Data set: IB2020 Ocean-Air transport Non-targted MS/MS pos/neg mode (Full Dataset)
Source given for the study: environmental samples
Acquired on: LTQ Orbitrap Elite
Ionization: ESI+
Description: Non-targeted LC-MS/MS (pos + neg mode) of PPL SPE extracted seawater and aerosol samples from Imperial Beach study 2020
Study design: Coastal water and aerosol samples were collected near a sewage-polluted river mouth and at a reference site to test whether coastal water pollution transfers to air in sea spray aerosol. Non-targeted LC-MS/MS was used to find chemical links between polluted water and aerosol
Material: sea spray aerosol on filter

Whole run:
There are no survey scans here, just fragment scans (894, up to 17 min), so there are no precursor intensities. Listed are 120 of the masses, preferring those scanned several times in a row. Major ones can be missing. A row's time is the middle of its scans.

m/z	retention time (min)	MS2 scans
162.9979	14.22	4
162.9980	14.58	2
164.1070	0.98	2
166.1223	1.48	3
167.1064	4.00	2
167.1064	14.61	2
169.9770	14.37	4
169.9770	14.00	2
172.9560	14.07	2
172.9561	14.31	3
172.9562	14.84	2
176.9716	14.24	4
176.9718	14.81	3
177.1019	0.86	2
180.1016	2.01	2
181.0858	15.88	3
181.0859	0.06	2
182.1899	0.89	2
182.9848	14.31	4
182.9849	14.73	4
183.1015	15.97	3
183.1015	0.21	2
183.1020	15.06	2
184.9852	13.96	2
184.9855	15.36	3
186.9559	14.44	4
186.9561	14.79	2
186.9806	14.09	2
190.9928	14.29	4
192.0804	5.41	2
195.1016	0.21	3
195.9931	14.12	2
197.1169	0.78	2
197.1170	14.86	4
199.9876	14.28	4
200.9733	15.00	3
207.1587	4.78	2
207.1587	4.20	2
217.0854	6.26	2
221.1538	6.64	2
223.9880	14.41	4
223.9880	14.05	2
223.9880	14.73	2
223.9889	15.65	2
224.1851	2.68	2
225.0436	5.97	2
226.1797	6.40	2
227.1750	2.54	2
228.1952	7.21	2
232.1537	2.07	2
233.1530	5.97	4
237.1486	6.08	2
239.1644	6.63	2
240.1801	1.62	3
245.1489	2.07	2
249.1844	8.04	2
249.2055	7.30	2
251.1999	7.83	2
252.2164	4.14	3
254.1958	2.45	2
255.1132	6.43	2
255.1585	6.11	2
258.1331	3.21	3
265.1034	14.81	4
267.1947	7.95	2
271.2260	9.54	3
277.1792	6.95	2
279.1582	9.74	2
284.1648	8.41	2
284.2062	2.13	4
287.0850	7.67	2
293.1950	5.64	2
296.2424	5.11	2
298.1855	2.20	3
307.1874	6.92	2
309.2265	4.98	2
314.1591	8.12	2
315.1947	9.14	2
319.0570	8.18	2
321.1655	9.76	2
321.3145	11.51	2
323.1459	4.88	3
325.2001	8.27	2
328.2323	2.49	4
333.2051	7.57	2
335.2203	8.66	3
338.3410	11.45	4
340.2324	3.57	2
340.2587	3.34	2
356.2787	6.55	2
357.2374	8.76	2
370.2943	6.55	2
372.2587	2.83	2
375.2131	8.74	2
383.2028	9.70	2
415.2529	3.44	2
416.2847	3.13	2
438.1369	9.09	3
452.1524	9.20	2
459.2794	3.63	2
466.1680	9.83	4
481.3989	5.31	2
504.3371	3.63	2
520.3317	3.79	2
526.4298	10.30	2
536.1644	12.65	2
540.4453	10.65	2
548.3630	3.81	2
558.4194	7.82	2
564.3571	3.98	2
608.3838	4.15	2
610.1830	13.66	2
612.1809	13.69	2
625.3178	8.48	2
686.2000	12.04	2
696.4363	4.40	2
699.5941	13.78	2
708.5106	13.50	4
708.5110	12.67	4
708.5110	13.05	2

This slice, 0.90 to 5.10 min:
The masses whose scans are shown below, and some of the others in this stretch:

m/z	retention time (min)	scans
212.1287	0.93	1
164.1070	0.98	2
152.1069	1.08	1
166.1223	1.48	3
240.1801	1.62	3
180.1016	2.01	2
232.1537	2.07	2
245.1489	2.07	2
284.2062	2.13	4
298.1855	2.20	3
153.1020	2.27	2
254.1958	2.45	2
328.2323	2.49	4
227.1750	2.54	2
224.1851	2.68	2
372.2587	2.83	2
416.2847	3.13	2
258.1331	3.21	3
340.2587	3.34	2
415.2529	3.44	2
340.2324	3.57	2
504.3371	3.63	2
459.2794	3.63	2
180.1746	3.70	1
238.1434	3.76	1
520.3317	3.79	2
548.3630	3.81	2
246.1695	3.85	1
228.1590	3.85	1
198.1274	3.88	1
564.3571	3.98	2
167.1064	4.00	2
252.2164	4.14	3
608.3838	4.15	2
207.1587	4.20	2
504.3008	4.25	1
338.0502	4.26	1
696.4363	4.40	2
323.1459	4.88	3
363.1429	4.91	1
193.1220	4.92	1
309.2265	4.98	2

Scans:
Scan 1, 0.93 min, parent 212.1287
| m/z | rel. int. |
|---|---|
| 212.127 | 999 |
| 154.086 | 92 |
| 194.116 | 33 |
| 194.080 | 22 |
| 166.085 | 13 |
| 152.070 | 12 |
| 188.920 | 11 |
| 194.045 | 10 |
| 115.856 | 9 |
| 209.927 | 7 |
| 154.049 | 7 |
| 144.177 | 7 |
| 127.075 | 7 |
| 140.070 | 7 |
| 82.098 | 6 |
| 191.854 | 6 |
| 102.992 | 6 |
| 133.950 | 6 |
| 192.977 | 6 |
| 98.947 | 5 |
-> Low-mass fragments fit 154.086 C8H12NO2+, 154.049 C7H8NO3+, 152.070 C8H10NO2+, 140.070 C7H10NO2+, 127.075 C7H11O2+.

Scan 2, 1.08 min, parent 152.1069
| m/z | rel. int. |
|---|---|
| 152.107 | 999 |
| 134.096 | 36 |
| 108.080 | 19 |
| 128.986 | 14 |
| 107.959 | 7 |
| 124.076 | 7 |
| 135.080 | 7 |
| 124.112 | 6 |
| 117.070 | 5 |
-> Peaks explained: 134.096 C9H12N+, 124.076 C7H10NO+, 108.080 C7H10N+. The ion is C9H14NO+.
Ranked candidates for C9H15NO2 [M+H-H2O]+:
2-(2,3,5,6,7,8-hexahydro-1H-pyrrolizin-1-yl)acetic acid, O=C(O)CC1CCN2CCCC12 0.16
something else 0.84

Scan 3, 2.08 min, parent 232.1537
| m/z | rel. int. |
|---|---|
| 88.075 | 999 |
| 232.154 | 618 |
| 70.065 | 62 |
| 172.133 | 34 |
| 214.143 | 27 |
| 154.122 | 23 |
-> Fragment formulas: 88.075 C4H10NO+, 70.065 C4H8N+. The ion is C11H22NO4+.

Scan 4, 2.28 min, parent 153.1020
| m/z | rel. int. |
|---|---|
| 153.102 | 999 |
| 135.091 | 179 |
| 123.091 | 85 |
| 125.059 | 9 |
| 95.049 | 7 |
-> Fragments: 135.091 C8H11N2+, 123.091 C7H11N2+. Ion C8H13N2O+, likely [M+H]+ of C8H12N2O; structure open.
Ranked candidates for C8H12N2O [M+H]+:
CCc1nc(CO)cnc1C (in silico) 0.10
CCc1cncc(CCO)n1 (in silico) 0.04
CCc1cnc(CCO)cn1 (in silico) 0.04
something else 0.82

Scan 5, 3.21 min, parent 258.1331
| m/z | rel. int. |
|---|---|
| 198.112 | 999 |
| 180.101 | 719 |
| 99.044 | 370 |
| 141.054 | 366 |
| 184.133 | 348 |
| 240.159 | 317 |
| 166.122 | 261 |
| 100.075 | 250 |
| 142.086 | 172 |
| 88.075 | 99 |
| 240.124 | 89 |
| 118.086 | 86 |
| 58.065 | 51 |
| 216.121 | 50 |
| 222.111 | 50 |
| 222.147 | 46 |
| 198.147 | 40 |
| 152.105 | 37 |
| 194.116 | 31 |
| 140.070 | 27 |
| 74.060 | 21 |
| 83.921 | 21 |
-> Peaks explained: 198.112 C10H16NO3+, 180.101 C10H14NO2+. Ion C12H20NO5+, likely [M+H]+ of C12H19NO5; structure open.

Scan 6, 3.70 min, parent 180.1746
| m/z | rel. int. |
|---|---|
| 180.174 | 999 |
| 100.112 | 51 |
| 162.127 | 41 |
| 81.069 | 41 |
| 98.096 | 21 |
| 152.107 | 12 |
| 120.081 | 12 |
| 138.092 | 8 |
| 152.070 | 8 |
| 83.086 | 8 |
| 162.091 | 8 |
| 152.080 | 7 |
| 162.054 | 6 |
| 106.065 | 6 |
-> Fragments: 100.112 C6H14N+, 98.096 C6H12N+, 83.086 C6H11+, 81.069 C6H9+. The ion is C12H22N+.

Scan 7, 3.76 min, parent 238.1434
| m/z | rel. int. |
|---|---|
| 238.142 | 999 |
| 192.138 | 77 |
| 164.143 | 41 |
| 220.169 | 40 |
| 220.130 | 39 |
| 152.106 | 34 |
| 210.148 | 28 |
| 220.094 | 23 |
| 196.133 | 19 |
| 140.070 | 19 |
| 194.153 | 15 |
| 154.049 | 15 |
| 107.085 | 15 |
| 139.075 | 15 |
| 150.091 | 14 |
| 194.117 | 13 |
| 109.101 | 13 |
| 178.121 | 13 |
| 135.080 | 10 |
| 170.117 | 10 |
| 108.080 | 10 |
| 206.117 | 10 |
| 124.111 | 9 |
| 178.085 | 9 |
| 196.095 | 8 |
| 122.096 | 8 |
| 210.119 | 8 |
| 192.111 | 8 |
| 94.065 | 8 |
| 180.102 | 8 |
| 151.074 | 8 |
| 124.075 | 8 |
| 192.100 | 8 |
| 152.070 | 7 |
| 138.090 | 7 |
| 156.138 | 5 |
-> Peaks explained: 192.138 C12H18NO+, 164.143 C11H18N+. The ion is C13H20NO3+.

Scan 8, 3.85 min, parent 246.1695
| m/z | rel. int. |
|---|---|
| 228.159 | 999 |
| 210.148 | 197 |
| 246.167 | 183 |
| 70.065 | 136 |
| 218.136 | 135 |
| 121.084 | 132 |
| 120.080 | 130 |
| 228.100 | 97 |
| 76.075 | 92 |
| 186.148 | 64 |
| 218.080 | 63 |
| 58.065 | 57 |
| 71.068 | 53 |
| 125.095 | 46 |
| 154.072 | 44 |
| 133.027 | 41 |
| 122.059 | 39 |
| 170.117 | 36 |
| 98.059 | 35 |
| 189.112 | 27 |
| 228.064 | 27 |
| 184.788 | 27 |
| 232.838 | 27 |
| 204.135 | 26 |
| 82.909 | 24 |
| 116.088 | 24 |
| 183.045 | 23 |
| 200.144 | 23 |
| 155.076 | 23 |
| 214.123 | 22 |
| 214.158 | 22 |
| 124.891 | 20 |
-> Assigned product ions: 228.159 C12H22NO3+, 210.148 C12H20NO2+, 70.065 C4H8N+. The ion is C12H24NO4+. Class: Fatty Acyls.

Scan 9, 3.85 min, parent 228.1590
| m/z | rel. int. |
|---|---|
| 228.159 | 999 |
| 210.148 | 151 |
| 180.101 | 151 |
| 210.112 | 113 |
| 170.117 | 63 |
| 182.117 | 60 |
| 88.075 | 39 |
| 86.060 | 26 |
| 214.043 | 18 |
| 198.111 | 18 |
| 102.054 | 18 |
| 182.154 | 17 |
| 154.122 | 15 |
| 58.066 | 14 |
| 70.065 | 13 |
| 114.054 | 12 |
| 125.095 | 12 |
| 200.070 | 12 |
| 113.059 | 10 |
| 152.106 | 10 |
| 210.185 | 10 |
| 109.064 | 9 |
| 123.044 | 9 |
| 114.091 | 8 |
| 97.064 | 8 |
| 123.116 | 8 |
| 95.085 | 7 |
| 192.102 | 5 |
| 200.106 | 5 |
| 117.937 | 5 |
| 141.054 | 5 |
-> Precursor loses H2O to 210.148, CH2O2 to 182.154, C2H6O to 182.117. Fragments: 210.148 C12H20NO2+, 182.117 C10H16NO2+, 180.101 C10H14NO2+, 170.117 C9H16NO2+, 88.075 C4H10NO+, 86.060 C4H8NO+. Ion C12H22NO3+, likely [M+H]+ of C12H21NO3; structure open.

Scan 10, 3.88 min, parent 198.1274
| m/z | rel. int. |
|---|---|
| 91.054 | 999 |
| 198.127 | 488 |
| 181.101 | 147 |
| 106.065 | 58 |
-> The ion is C14H16N+.

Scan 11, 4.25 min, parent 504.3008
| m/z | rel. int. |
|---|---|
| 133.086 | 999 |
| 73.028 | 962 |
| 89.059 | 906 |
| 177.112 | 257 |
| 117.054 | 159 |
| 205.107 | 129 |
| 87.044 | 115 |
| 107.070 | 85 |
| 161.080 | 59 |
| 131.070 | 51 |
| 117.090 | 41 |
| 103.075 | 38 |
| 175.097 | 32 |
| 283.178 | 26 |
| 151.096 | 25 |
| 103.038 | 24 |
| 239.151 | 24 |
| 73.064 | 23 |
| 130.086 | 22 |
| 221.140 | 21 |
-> Peaks explained: 177.112 C8H17O4+, 133.086 C6H13O3+, 89.059 C4H9O2+, 73.028 C3H5O2+. Ion C21H46NO12+, likely [M+NH4]+ of C21H42O12; structure open.

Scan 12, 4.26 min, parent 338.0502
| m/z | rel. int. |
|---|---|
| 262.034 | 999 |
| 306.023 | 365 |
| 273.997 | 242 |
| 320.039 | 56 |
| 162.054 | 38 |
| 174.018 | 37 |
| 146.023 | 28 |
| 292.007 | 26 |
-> Assigned product ions: 320.039 C14H10NO8+, 306.023 C13H8NO8+, 262.034 C12H8NO6+. Level 4: C14H11NO9 | [M+H]+.

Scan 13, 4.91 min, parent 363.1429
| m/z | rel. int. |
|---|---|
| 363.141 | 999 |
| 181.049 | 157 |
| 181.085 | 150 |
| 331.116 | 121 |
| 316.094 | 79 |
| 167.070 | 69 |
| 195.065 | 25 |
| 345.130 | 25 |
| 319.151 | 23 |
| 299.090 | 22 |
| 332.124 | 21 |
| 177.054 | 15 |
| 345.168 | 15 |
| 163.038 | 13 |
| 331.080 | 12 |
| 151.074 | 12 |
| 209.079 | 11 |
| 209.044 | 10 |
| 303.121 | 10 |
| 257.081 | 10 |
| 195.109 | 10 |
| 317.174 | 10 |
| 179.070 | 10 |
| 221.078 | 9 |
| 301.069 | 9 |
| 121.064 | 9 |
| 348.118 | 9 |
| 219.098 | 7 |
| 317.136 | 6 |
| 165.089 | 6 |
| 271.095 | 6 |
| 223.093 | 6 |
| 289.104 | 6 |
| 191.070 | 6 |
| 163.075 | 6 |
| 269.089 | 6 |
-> Assigned ions: 181.085 C10H13O3+, 181.049 C9H9O4+. The ion is C19H23O7+.

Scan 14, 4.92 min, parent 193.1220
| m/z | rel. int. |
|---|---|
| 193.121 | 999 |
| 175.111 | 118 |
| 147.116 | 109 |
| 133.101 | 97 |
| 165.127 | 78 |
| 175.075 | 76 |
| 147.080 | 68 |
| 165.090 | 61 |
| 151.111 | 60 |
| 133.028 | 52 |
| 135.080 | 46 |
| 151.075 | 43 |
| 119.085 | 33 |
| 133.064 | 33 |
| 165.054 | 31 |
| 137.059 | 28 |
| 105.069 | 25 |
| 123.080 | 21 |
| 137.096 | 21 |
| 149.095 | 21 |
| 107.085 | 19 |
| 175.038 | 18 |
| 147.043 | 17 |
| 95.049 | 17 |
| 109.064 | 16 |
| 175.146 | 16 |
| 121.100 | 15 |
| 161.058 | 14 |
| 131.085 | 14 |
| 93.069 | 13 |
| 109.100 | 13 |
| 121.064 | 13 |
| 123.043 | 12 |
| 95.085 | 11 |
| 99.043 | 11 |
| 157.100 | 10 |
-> The ion is C12H17O2+.

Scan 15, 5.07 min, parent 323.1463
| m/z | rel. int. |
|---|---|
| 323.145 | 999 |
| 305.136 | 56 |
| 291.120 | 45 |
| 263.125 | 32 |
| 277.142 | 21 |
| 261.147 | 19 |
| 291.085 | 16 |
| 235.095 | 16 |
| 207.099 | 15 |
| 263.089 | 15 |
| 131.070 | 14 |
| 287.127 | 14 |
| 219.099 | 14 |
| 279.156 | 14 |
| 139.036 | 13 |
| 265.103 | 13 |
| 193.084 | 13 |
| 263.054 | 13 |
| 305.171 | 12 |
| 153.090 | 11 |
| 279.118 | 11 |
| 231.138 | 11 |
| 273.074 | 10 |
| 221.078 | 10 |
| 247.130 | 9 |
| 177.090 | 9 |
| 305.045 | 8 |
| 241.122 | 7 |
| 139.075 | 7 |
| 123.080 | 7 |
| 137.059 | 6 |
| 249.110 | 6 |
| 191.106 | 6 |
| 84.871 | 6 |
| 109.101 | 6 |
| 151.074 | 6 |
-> Precursor loses H2O to 305.136, CH4O to 291.120, CH2O2 to 277.142, C2H4O2 to 263.125. Ion C15H24NaO6+, likely [M+Na]+ of C15H24O6; structure open. A better scan would help confirm this.

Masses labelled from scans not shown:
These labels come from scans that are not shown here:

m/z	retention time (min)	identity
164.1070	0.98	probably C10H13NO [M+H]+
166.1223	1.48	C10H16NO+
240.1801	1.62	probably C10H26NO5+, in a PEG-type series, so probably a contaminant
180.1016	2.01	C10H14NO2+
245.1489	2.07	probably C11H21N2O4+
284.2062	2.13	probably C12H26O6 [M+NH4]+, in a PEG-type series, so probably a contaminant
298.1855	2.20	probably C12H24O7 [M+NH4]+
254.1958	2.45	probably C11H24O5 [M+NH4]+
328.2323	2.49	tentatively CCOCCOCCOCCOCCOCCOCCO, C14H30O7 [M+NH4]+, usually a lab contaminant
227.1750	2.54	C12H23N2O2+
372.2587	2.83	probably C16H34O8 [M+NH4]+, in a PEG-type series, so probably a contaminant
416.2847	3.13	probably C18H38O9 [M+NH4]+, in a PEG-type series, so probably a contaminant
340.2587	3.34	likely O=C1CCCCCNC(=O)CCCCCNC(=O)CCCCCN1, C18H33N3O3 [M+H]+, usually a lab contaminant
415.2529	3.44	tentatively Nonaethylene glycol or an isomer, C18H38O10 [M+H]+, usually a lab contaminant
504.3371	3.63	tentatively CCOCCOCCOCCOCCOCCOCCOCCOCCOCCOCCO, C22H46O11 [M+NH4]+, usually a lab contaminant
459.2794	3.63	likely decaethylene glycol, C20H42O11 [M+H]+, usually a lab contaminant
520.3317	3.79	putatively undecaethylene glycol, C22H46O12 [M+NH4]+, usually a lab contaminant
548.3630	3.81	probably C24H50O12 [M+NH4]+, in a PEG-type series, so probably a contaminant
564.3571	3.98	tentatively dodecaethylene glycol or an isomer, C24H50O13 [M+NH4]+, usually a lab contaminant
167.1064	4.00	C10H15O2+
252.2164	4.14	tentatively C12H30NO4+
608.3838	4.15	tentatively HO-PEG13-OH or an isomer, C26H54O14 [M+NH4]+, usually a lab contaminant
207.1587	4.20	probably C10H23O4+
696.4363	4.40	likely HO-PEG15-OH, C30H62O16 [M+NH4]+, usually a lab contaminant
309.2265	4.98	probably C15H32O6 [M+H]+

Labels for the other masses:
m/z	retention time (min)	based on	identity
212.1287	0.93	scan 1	unknown
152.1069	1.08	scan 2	C9H14NO+
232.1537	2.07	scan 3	C11H22NO4+
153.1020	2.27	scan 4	probably C8H12N2O [M+H]+
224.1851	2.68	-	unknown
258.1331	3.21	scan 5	probably C12H19NO5 [M+H]+
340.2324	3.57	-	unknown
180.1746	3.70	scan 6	C12H22N+
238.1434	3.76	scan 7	C13H20NO3+
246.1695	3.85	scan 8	C12H24NO4+
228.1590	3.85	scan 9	probably C12H21NO3 [M+H]+
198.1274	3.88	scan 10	C14H16N+
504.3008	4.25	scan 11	probably C21H42O12 [M+NH4]+
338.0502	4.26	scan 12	probably C14H11NO9 [M+H]+
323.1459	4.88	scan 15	probably C15H24O6 [M+Na]+
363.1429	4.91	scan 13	C19H23O7+
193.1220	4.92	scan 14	C12H17O2+